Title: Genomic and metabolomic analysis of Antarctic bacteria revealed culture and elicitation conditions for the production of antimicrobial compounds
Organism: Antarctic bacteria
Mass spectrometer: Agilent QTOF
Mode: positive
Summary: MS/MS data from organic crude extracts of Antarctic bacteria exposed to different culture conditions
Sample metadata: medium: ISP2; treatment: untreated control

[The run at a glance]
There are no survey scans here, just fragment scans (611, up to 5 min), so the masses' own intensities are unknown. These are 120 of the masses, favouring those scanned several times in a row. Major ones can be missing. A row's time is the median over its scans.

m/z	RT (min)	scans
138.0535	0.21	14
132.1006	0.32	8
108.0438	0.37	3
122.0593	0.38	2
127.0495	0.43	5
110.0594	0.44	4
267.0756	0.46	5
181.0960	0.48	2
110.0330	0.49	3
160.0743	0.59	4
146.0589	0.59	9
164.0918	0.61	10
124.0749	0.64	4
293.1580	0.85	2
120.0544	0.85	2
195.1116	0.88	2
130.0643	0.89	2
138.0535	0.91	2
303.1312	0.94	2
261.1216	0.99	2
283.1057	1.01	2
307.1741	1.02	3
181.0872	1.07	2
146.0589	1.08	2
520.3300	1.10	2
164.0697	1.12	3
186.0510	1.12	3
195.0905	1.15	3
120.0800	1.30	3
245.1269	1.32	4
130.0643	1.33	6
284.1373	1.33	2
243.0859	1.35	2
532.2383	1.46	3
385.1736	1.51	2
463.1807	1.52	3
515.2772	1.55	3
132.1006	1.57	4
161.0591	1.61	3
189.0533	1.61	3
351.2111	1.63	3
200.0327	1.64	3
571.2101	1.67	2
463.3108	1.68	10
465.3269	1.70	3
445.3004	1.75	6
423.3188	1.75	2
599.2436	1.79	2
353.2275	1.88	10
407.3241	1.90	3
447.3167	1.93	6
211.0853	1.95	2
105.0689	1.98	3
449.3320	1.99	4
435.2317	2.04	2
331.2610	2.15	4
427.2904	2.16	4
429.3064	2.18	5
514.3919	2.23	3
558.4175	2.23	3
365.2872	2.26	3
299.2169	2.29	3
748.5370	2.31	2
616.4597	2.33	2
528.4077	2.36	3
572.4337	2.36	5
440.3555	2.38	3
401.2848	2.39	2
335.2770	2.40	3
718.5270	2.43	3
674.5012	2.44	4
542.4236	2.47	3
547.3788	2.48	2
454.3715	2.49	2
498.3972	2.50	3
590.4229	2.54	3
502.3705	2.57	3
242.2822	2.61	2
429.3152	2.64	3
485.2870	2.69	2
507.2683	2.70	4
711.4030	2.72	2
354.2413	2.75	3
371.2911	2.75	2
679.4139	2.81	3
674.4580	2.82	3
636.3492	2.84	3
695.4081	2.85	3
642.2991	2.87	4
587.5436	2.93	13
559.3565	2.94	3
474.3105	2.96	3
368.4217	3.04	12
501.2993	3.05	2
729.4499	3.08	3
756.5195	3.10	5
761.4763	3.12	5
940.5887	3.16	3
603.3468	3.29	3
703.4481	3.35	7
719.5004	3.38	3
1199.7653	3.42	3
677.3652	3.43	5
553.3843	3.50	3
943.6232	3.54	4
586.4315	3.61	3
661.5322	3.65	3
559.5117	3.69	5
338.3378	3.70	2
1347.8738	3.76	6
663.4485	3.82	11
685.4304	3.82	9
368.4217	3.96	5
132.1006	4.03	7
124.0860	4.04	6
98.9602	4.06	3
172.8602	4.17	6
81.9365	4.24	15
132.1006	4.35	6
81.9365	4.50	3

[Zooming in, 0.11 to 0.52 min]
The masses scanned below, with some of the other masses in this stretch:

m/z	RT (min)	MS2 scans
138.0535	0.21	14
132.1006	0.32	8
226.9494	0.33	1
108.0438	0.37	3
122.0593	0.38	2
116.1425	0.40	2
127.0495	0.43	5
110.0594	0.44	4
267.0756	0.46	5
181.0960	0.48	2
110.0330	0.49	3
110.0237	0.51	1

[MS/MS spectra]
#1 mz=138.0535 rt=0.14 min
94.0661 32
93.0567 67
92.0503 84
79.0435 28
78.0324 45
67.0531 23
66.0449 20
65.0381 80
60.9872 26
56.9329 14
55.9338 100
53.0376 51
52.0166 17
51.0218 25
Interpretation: Ion formula C7H8NO2+; adduct and structure open. Class: Pyridines and derivatives.
Peak assignments:
  94.0661: C6H8N+ loss of CO2
  92.0503: C6H6N+ loss of CH2O2
  78.0324: C5H4N+ loss of C2H4O2
  67.0531: C5H7+ loss of C2HNO2
  65.0381: C5H5+ loss of C2H3NO2
  53.0376: C4H5+ loss of C3H3NO2
  52.0166: C3H2N+ loss of C4H6O2
  51.0218: C4H3+ loss of C3H5NO2

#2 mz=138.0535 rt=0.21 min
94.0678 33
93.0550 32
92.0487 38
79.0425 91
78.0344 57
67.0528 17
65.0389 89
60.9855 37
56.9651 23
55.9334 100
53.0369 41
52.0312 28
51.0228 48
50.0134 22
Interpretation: Ion formula C7H8NO2+; adduct and structure open. Class: Pyridines and derivatives.
Peak assignments:
  92.0487: C6H6N+ loss of CH2O2
  78.0344: C5H4N+ loss of C2H4O2
  67.0528: C5H7+ loss of C2HNO2
  65.0389: C5H5+ loss of C2H3NO2
  53.0369: C4H5+ loss of C3H3NO2
  51.0228: C4H3+ loss of C3H5NO2

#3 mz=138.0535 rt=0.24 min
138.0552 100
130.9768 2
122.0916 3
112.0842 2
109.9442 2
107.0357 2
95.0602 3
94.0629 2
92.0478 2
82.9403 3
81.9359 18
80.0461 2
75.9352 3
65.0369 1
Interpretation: Ion formula C7H8NO2+; adduct and structure open. This scan alone may not settle the call.

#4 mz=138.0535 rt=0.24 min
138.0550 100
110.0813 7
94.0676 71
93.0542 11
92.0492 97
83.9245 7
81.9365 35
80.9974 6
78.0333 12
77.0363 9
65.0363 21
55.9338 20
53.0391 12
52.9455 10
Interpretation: Ion formula C7H8NO2+; adduct and structure open. This scan alone may not settle the call.

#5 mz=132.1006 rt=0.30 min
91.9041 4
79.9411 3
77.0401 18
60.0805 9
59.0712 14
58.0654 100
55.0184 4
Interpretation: Likely formula C6H13NO2 ([M+H]+, ion C6H14NO2+).
Possible structures (probability):
  Alanine betaine, CC(C(=O)[O-])[N+](C)(C)C as [M+H]+, p=29%
  (2-methoxy-2-oxoethyl)-trimethylazanium, COC(=O)C[N+](C)(C)C as [M]+, p=7%
  Beta-alanine betaine, C[N+](C)(C)CCC(=O)[O-] as [M+H]+, p=4%
  (3-hydroxy-2-oxopropyl)-trimethylazanium, C[N+](C)(C)CC(=O)CO as [M]+, p=4%
  not listed, p=56%
Peak assignments:
  60.0805: C3H10N+ loss of C3H4O2
  58.0654: C3H8N+ loss of C3H6O2
  55.0184: C3H3O+

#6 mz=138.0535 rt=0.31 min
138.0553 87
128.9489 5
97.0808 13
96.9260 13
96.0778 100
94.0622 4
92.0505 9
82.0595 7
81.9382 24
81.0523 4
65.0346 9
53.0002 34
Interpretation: Ion formula C7H8NO2+; adduct and structure open. This scan alone may not settle the call. Some main peaks are unassigned, so the spectrum may be mixed.

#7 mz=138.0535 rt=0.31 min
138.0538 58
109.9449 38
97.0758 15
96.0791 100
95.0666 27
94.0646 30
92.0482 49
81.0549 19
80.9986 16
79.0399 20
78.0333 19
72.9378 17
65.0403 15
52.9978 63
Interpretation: Ion formula C7H8NO2+; adduct and structure open. This scan alone may not settle the call. Some main peaks are unassigned, so the spectrum may be mixed.

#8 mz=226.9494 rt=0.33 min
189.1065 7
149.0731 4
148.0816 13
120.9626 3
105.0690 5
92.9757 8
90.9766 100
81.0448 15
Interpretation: Likely salt cluster ion. This scan alone may not settle the call.

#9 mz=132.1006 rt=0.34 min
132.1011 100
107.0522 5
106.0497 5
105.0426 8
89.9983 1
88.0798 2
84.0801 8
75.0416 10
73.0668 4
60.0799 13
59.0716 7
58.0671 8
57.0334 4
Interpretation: Ion formula probably C6H14NO2+.

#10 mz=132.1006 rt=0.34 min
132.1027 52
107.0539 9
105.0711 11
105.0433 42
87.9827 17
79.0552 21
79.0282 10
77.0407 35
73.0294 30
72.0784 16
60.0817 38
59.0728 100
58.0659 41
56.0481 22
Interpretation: Likely formula C6H13NO2 ([M+H]+, ion C6H14NO2+).
Peak assignments:
  132.1027: precursor
  79.0552: C6H7+ loss of 2 H2O + NH3
  73.0294: C3H5O2+ loss of C3H9N
  60.0817: C3H10N+ loss of C3H4O2
  58.0659: C3H8N+ loss of C3H6O2
  56.0481: C3H6N+ loss of C3H8O2

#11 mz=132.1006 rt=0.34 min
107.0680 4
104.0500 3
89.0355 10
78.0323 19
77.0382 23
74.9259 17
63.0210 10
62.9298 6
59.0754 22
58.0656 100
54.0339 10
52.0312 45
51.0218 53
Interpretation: Likely formula C6H13NO2 ([M+H]+, ion C6H14NO2+).
Possible structures for C6H13NO2 [M+H]+ (probability):
  Alanine betaine, CC(C(=O)[O-])[N+](C)(C)C, p=10%
  not listed, p=90%
Peak assignments:
  58.0656: C3H8N+ loss of C3H6O2
  51.0218: C4H3+

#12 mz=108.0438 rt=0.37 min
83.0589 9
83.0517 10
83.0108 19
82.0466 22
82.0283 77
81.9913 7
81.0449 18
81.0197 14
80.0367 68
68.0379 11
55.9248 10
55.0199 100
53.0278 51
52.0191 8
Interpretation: Ion formula probably C6H6NO+. This scan alone may not settle the call.

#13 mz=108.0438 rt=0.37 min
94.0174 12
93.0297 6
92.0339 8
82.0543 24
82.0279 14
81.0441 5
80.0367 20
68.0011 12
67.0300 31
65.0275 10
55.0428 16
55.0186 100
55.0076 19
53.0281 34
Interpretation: Ion formula probably C6H6NO+. Some main peaks are unassigned, so the spectrum may be mixed.

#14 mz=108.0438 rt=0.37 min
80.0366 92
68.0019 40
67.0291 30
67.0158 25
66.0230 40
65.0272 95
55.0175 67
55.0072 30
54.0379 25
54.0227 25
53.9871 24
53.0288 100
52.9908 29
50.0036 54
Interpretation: Ion formula probably C6H6NO+. Some main peaks are unassigned, so the spectrum may be mixed.

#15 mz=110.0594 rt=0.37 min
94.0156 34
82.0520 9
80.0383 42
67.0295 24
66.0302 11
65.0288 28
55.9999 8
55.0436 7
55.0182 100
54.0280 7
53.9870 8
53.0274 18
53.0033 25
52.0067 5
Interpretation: Likely formula C6H7NO ([M+H]+, ion C6H8NO+).
Possible structures for C6H7NO [M+H]+ (probability):
  Vince lactam, O=C1NC2C=CC1C2, p=16%
  not listed, p=84%
Peak assignments:
  55.0182: C3H3O+ loss of C3H5N
  53.0033: C3HO+ loss of C3H7N

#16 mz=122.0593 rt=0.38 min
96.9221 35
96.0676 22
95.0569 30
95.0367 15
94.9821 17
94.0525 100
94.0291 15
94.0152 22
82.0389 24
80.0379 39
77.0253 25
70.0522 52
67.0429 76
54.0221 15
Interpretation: Ion formula probably C7H8NO+.

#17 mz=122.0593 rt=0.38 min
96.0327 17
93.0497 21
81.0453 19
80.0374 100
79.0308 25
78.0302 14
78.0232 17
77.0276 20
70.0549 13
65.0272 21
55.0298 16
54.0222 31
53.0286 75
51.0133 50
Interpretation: Ion formula probably C7H8NO+. Some main peaks are unassigned, so the spectrum may be mixed.

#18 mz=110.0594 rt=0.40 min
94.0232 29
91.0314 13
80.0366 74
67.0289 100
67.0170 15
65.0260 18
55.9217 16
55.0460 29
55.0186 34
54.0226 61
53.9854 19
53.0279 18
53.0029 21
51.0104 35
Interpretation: Ion formula C6H8NO+; adduct and structure open. This scan alone may not settle the call. Some main peaks are unassigned, so the spectrum may be mixed.

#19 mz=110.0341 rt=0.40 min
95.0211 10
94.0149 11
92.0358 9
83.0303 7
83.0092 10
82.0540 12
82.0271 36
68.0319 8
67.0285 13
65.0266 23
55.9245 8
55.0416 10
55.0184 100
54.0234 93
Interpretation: Likely formula C4H3N3O ([M+H]+, ion C4H4N3O+).

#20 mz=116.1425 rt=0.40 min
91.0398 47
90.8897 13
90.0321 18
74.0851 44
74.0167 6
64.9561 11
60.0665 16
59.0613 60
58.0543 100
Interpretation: Ion formula probably C7H18N+. This scan alone may not settle the call. Some main peaks are unassigned, so the spectrum may be mixed.

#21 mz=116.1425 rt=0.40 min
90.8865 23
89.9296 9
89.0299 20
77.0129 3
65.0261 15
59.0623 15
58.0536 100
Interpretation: Ion formula probably C7H18N+. This scan alone may not settle the call. Some main peaks are unassigned, so the spectrum may be mixed.

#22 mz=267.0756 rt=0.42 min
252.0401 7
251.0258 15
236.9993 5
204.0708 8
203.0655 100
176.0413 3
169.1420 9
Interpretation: Ion formula probably C10H16N2NaO3S+. This scan alone may not settle the call.
Possible structures for C10H16N2O3S [M+Na]+ (probability):
  Cyclo(L-Pro-OMet), C[S+]([O-])CCC1NC(=O)C2CCCN2C1=O, p=26%
  not listed, p=74%
Peak assignments:
  203.0655: C10H12NaO3+ loss of H4N2S

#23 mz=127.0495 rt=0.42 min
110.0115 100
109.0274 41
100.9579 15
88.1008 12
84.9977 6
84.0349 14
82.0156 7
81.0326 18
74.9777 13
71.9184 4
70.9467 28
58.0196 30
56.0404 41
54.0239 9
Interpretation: Ion formula probably C5H7N2O2+. This scan alone may not settle the call.

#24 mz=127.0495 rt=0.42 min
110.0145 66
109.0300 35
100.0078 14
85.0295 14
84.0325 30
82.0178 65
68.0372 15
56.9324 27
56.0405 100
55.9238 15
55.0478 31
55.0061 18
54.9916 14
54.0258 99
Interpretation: Ion formula probably C5H7N2O2+. This scan alone may not settle the call. Some main peaks are unassigned, so the spectrum may be mixed.

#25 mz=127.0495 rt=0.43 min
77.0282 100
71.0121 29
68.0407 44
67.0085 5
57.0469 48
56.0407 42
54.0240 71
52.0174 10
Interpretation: Ion formula probably C5H7N2O2+. Some main peaks are unassigned, so the spectrum may be mixed.

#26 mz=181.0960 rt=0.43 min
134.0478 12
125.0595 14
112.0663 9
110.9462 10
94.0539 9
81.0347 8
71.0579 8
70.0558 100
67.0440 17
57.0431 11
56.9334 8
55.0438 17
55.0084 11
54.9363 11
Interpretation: Ion formula probably C9H13N2O2+. This scan alone may not settle the call. Some main peaks are unassigned, so the spectrum may be mixed.

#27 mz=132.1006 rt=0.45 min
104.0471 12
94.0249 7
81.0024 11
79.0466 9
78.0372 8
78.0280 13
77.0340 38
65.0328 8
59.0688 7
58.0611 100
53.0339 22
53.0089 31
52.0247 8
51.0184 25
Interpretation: Ion formula C6H14NO2+; adduct and structure open. This scan alone may not settle the call. Some main peaks are unassigned, so the spectrum may be mixed.

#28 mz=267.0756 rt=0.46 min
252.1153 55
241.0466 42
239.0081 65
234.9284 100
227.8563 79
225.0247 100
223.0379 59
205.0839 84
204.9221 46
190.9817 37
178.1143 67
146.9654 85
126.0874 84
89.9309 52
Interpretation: Ion formula probably C10H16N2NaO3S+. This scan alone may not settle the call.

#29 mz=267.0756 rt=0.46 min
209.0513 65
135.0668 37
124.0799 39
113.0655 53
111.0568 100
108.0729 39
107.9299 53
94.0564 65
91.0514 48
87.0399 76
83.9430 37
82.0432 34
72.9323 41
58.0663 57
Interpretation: Ion formula probably C10H16N2NaO3S+. This scan alone may not settle the call. Some main peaks are unassigned, so the spectrum may be mixed.

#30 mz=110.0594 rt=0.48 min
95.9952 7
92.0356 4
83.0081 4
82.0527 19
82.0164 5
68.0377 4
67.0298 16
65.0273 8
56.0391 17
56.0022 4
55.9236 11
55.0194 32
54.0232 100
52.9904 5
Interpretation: Ion formula C6H8NO+; adduct and structure open. This scan alone may not settle the call. Some main peaks are unassigned, so the spectrum may be mixed.

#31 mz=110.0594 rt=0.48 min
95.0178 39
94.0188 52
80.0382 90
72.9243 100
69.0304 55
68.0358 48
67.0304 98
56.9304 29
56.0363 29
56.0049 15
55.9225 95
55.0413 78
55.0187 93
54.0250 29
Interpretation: Ion formula C6H8NO+; adduct and structure open. This scan alone may not settle the call. Some main peaks are unassigned, so the spectrum may be mixed.

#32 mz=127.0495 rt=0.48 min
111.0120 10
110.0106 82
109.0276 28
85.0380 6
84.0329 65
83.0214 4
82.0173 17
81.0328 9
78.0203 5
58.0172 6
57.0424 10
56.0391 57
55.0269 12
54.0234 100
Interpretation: Ion formula C5H7N2O2+; adduct and structure open. This scan alone may not settle the call.

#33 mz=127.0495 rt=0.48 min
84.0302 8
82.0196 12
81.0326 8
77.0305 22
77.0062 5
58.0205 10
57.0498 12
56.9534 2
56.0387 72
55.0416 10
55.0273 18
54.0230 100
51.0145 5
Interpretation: Ion formula probably C5H7N2O2+. This scan alone may not settle the call. Some main peaks are unassigned, so the spectrum may be mixed.

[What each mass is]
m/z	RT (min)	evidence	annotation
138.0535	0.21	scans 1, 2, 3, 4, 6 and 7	C7H8NO2+
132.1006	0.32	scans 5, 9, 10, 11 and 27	probably C6H13NO2 [M+H]+
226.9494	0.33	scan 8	probably a salt cluster ion
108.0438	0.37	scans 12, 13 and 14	tentatively C6H6NO+
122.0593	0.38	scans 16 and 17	tentatively C7H8NO+
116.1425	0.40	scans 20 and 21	tentatively C7H18N+ (the spectrum may be mixed)
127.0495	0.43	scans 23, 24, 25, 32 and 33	tentatively C5H7N2O2+
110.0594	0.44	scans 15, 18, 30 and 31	probably C6H7NO [M+H]+
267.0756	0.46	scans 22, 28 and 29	tentatively C10H16N2NaO3S+
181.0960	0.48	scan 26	tentatively C9H13N2O2+ (the spectrum may be mixed)
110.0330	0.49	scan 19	probably C4H3N3O [M+H]+
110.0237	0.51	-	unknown